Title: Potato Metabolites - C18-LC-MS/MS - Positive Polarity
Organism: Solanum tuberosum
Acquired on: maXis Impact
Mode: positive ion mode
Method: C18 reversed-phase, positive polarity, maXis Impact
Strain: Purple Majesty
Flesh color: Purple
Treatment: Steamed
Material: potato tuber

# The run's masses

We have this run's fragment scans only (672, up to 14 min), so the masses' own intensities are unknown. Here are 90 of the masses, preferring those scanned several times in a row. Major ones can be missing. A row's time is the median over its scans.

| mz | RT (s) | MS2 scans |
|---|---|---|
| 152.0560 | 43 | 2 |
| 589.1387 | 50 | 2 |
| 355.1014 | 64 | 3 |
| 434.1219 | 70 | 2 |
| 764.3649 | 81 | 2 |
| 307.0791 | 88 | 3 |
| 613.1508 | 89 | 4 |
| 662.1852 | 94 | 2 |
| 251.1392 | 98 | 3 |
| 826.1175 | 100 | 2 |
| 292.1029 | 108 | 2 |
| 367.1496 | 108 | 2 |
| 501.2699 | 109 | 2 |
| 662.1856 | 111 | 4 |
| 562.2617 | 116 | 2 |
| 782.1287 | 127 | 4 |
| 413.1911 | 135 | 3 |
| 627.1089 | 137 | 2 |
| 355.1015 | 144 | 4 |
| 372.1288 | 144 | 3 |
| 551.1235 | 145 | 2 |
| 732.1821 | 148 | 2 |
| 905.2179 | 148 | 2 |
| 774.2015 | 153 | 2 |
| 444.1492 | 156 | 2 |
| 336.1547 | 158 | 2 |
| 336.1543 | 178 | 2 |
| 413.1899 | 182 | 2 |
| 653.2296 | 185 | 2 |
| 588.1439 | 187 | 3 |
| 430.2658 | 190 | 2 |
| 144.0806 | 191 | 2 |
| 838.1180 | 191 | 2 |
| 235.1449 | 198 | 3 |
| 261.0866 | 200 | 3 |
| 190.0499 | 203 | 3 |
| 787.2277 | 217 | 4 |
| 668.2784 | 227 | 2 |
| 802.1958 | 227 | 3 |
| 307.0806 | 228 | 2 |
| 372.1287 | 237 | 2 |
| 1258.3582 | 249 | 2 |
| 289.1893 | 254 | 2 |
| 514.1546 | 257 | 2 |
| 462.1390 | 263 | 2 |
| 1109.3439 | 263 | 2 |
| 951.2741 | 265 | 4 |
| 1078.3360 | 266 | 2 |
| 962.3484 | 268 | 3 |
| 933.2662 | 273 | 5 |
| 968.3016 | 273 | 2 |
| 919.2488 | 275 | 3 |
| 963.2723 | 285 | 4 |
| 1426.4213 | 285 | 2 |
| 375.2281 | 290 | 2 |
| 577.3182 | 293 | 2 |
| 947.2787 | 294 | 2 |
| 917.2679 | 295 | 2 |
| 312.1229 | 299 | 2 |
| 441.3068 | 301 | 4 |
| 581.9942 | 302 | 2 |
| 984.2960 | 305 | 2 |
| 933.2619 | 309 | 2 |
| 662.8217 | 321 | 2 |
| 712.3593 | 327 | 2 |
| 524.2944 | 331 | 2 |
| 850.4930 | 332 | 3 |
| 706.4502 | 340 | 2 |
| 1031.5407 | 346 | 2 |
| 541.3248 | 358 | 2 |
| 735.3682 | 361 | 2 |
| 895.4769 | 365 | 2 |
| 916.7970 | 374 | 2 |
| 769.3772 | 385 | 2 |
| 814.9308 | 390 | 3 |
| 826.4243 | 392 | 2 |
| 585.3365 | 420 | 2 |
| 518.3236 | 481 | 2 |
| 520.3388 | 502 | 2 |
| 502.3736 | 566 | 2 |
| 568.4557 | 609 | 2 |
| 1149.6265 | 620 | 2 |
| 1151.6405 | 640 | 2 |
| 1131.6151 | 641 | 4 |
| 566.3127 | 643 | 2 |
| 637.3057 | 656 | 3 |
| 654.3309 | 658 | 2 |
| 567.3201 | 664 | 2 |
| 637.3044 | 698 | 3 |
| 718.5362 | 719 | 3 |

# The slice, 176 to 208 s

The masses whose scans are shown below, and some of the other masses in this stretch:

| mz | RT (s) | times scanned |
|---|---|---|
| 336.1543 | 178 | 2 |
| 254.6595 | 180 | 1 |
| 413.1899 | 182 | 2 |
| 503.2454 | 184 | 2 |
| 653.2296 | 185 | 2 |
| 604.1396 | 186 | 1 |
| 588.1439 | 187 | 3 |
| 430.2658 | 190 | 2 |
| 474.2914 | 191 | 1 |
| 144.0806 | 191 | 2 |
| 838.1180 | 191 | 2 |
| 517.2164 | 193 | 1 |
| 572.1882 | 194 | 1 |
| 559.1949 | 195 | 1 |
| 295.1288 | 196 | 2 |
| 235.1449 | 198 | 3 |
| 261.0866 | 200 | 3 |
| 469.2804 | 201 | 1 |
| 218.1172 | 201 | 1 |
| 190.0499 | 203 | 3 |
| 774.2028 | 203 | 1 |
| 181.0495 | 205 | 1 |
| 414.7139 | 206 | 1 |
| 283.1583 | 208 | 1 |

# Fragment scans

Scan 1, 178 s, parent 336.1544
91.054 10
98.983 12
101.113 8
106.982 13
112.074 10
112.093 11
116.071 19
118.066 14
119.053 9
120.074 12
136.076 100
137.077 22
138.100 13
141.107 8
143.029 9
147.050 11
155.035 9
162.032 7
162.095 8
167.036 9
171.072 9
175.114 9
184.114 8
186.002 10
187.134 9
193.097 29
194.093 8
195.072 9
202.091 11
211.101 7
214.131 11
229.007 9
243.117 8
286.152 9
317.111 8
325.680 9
Best ion formula, uncertain: C16H22N3O5+.
Peak assignments:
  91.054 C7H7+
  112.074 C6H10NO+
  116.071 C5H10NO2+
  136.076 C8H10NO+
  193.097 C10H13N2O2+
Candidates for C16H21N3O5 [M+H]+, with the chance of each:
  Gly-Tyr-Pro, NCC(=O)NC(Cc1ccc(O)cc1)C(=O)N1CCCC1C(=O)O (0.21)
  Tyr-Gly-Pro, NC(Cc1ccc(O)cc1)C(=O)NCC(=O)N1CCCC1C(=O)O (0.03)
  something else (0.76)

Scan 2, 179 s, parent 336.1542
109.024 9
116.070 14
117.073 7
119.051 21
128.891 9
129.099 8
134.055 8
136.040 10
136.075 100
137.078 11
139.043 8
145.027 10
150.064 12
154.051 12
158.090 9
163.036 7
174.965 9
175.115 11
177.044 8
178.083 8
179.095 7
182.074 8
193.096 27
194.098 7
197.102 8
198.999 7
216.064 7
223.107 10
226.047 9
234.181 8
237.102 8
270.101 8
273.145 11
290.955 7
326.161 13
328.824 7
Ion C16H22N3O5+, likely [M+H]+ of C16H21N3O5; structure open. This scan alone may not settle the call.
Peak assignments:
  116.070 C5H10NO2+
  134.055 C3H8N3O3+
  136.040 C7H6NO2+
  136.075 C8H10NO+
  154.051 C10H6N2+•
  163.036 C4H7N2O5+
  178.083 C5H12N3O4+
  193.096 C10H13N2O2+
  216.064 C12H10NO3+
  223.107 C11H15N2O3+
  226.047 C8H8N3O5+
  237.102 C15H13N2O+
Candidates for C16H21N3O5 [M+H]+, with the chance of each:
  Gly-Tyr-Pro, NCC(=O)NC(Cc1ccc(O)cc1)C(=O)N1CCCC1C(=O)O (0.13)
  Tyr-Gly-Pro, NC(Cc1ccc(O)cc1)C(=O)NCC(=O)N1CCCC1C(=O)O (0.05)
  something else (0.82)

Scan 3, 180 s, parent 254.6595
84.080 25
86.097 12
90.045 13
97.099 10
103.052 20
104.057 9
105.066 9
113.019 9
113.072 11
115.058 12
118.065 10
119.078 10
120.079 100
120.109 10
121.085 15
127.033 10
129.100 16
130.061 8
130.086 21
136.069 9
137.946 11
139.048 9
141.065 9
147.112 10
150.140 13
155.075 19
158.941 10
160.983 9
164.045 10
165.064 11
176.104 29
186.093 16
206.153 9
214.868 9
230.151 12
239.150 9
No annotation.

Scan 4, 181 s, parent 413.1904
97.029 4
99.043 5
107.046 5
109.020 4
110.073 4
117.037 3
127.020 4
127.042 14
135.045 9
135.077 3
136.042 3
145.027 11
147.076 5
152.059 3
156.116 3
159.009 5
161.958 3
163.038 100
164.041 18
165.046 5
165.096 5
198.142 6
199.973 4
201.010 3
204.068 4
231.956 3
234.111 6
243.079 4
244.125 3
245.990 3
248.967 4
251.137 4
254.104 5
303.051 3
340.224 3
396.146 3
Best ion formula, uncertain: C19H29N2O8+. This scan alone may not settle the call.
Peak assignments:
  99.043 C5H7O2+
  127.042 C9H5N+•
  147.076 C5H11N2O3+
  163.038 C9H7O3+
  234.111 C13H16NO3+
  251.137 C13H19N2O3+
Candidates for C19H28N2O8 [M+H]+, with the chance of each:
  O=C(C=Cc1ccc(O)c(O)c1)NCCCCNCC(=O)C(O)C(O)C(O)CO (in silico) (0.10)
  something else (0.90)

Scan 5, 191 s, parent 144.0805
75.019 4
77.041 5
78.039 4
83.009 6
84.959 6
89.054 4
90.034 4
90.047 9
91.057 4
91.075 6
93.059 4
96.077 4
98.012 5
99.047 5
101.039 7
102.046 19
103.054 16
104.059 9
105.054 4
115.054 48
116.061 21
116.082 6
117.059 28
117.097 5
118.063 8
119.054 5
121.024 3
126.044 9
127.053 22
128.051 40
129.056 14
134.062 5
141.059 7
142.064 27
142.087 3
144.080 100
The ion is C10H10N+.

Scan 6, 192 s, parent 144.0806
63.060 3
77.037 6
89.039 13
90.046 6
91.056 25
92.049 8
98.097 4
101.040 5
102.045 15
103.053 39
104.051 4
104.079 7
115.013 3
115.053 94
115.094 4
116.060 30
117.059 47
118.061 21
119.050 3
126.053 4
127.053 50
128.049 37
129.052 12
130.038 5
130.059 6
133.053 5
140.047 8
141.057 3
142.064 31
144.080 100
The ion is C10H10N+. This scan alone may not settle the call.

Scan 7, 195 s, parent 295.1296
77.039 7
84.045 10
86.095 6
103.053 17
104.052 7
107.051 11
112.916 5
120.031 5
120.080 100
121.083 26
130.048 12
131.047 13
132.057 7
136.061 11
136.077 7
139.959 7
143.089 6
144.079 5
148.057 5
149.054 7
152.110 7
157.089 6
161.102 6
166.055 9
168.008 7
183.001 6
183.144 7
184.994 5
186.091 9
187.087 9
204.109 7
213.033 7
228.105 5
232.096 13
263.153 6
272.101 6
Ion C14H19N2O5+, likely [M+H]+ of C14H18N2O5; structure open. Class: Carboxylic acids and derivatives.
Peak assignments:
  77.039 C6H5+
  84.045 C4H6NO+
  86.095 C5H12N+
  103.053 C8H7+
  120.080 C8H10N+
  136.061 C4H10NO4+
  149.054 C4H9N2O4+
  186.091 C12H12NO+
  187.087 C11H11N2O+
  232.096 C13H14NO3+ (loss of CH5NO2)
Candidates for C14H18N2O5 [M+H]+, with the chance of each:
  Glutamylphenylalanine, NC(CCC(=O)NC(Cc1ccccc1)C(=O)O)C(=O)O (0.26)
  something else (0.74)

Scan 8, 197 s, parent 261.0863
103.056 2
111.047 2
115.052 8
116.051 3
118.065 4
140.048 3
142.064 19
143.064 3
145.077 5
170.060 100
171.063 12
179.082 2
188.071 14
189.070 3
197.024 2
[M+H]+ of C13H12N2O4; best candidate, uncertain: O=C(O)C1Cc2c([nH]c3ccccc23)C(C(=O)O)N1.
Peak assignments:
  142.064 C10H8N+
  145.077 C9H9N2+
  170.060 C11H8NO+ (loss of C2H5NO3)
  188.071 C11H10NO2+ (loss of C2H3NO2)
Candidates for C13H12N2O4 [M+H]+, with the chance of each:
  O=C(O)C1Cc2c([nH]c3ccccc23)C(C(=O)O)N1 (0.57)
  something else (0.43)

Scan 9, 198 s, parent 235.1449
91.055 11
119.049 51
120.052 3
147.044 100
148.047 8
Putatively Coumaroyl putrescin (C13H18N2O2, [M+H]+): NCCCCNC(=O)C=Cc1ccc(O)cc1 Isomers are not excluded.
Peak assignments:
  91.055 C7H7+ benzyl/tropylium
  119.049 C8H7O+ (piece *C=Cc1ccc(O)cc1)
  147.044 C9H7O2+ coumaroyl acylium

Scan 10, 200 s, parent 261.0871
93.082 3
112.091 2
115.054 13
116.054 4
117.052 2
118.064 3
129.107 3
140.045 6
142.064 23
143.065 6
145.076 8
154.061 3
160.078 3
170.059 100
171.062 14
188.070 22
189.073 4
[M+H]+ of C13H12N2O4; best candidate, uncertain: O=C(O)C1Cc2c([nH]c3ccccc23)C(C(=O)O)N1.
Peak assignments:
  115.054 C9H7+
  142.064 C10H8N+
  145.076 C9H9N2+
  170.059 C11H8NO+ (loss of C2H5NO3)
  188.070 C11H10NO2+ (loss of C2H3NO2)
Candidates for C13H12N2O4 [M+H]+, with the chance of each:
  O=C(O)C1Cc2c([nH]c3ccccc23)C(C(=O)O)N1 (0.57)
  something else (0.43)

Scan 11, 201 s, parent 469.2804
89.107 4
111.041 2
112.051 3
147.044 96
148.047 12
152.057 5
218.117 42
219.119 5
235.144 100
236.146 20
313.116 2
Appears at about the same time as scan 9, and together they fit one molecule, C13H18N2O2, as [M+H]+ there and [2M+H]+ here. That would make the ion C26H37N4O4+.
Peak assignments:
  147.044 C9H7O2+
  218.117 C13H16NO2+
  235.144 C13H19N2O2+

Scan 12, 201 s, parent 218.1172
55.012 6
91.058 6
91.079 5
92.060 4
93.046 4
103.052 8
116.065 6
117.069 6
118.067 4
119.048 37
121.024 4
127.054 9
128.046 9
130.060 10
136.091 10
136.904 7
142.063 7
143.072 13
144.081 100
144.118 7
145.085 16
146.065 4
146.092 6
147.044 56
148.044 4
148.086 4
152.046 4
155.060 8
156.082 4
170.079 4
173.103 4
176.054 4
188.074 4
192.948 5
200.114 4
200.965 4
Ion C13H16NO2+, likely [M+H]+ of C13H15NO2; structure open.
Peak assignments:
  117.069 C9H9+
  119.048 C8H7O+ (loss of C5H9NO)
  127.054 C10H7+ (loss of C3H9NO2)
  143.072 C10H9N+•
  144.081 C10H10N+ (loss of C3H6O2)
  147.044 C9H7O2+ (loss of C4H9N)
Candidates for C13H15NO2 [M+H]+, with the chance of each:
  ethyl 2-(1-methylindol-3-yl)acetate, CCOC(=O)Cc1cn(C)c2ccccc12 (0.17)
  something else (0.83)

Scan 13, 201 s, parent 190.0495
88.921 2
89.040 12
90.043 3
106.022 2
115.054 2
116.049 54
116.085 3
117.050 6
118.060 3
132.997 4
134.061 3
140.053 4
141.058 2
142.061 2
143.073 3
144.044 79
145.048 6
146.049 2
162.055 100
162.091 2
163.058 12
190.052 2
Best ion formula, uncertain: C10H8NO3+. The call may need more than this one scan.
Peak assignments:
  116.049 C8H6N+ (loss of C2H2O3)
  144.044 C9H6NO+ (loss of CH2O2)
  162.055 C9H8NO2+ (loss of CO)
Candidates for C10H7NO3 [M+H]+, with the chance of each:
  Kynurenic acid, O=C(O)c1cc(=O)c2ccccc2[nH]1 (0.48)
  something else (0.52)

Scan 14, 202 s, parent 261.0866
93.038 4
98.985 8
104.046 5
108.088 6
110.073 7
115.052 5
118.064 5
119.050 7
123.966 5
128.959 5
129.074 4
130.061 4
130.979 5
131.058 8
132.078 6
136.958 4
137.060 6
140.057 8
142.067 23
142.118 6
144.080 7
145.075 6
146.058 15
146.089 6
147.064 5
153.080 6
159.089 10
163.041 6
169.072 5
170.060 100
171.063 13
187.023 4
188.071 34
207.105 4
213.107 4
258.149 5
Best ion formula, uncertain: C13H13N2O4+.
Peak assignments:
  118.064 C8H8N+
  137.060 C8H9O2+
  144.080 C10H10N+
  145.075 C9H9N2+
  170.060 C11H8NO+ (loss of C2H5NO3)
  188.071 C11H10NO2+ (loss of C2H3NO2)
Candidates for C13H12N2O4 [M+H]+, with the chance of each:
  O=C(O)C1Cc2c([nH]c3ccccc23)C(C(=O)O)N1 (0.39)
  something else (0.61)

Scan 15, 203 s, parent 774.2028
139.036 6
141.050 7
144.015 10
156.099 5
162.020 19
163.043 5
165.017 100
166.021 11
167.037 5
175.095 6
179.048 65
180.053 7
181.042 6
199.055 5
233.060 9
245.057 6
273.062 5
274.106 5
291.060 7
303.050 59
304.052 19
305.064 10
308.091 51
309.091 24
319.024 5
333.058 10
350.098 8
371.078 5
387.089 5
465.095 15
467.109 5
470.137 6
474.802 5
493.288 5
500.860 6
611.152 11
Ion C31H40N3O18S+, likely [M+H]+ of C31H39N3O18S; structure open. Class: Carboxylic acids and derivatives.
Peak assignments:
  141.050 C2H9N2O5+
  165.017 C8H5O4+
  167.037 C5H11O4S+
  181.042 C8H9N2OS+
  273.062 C8H17O8S+

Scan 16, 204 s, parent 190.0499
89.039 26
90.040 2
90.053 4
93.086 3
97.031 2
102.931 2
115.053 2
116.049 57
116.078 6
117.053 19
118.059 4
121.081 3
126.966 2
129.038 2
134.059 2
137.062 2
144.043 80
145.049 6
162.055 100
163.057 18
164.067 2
[M+H]+ of C10H7NO3, probably Kynurenic acid, O=C(O)c1cc(=O)c2ccccc2[nH]1. Class: Quinolines and derivatives.
Peak assignments:
  89.039 C7H5+
  116.049 C8H6N+ (loss of C2H2O3)
  144.043 C9H6NO+ (loss of CH2O2)
  162.055 C9H8NO2+ (loss of CO)
Candidates for C10H7NO3 [M+H]+, with the chance of each:
  Kynurenic acid, O=C(O)c1cc(=O)c2ccccc2[nH]1 (0.76)
  8-hydroxy-2-quinolinecarboxylic acid, O=C(O)c1ccc2cccc(O)c2n1 (0.05)
  something else (0.19)

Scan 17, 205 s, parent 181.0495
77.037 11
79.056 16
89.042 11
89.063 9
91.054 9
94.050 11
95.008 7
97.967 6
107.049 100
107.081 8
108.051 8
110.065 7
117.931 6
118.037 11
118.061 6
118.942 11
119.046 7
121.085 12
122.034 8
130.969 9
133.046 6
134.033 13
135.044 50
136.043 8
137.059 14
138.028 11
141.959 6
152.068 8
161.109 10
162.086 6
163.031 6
Ion C9H9O4+, likely [M+H]+ of C9H8O4; structure open.
Peak assignments:
  77.037 C6H5+
  91.054 C7H7+ (loss of C2H2O4)
  107.049 C7H7O+ (loss of C2H2O3)
  135.044 C8H7O2+ (loss of CH2O2)
  137.059 C8H9O2+ (loss of CO2)

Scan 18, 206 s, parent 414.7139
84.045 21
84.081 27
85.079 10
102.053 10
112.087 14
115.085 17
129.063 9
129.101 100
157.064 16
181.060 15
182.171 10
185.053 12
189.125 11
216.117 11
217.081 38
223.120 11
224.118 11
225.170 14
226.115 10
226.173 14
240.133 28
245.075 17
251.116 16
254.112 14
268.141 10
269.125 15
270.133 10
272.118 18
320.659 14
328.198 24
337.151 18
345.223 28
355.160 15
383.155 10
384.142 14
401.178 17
Fragments with one fitting formula: 84.081 C5H10N+, 84.045 C4H6NO+. Commonly read as 84.081 (lysine or pipecolate immonium), 84.045 (glutamate or glutamine fragment), though other structures fit.

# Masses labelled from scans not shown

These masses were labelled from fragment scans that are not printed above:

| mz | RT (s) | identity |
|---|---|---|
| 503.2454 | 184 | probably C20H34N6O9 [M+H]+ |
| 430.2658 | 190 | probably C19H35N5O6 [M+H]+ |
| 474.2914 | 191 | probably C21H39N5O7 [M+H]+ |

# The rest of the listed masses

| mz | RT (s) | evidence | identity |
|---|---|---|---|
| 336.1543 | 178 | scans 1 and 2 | probably C16H21N3O5 [M+H]+ |
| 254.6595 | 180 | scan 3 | no label |
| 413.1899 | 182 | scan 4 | tentatively C19H29N2O8+ |
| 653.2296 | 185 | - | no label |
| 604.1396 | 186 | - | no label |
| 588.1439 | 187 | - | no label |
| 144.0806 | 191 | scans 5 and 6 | probably C10H10N+ |
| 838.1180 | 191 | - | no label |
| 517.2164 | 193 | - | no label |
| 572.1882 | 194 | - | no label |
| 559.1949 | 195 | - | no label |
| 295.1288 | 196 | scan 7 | probably C14H18N2O5 [M+H]+ |
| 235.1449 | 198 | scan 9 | putatively Coumaroyl putrescin, C13H18N2O2 [M+H]+ |
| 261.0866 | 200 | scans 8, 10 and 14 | tentatively O=C(O)C1Cc2c([nH]c3ccccc23)C(C(=O)O)N1, C13H12N2O4 [M+H]+ |
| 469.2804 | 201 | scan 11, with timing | probably [2M+H]+ of the molecule that gives 235.1449 (putatively Coumaroyl putrescin) |
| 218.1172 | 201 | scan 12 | probably C13H15NO2 [M+H]+ |
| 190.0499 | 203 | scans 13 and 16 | likely Kynurenic acid, C10H7NO3 [M+H]+ |
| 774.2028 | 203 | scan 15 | probably C31H39N3O18S [M+H]+ |
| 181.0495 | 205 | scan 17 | probably C9H8O4 [M+H]+ |
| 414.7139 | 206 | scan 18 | no label |
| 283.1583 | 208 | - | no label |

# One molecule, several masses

- At 198 s, 2 masses probably come from one molecule, putatively Coumaroyl putrescin (C13H18N2O2): 235.1449 [M+H]+ and 469.2804 [2M+H]+.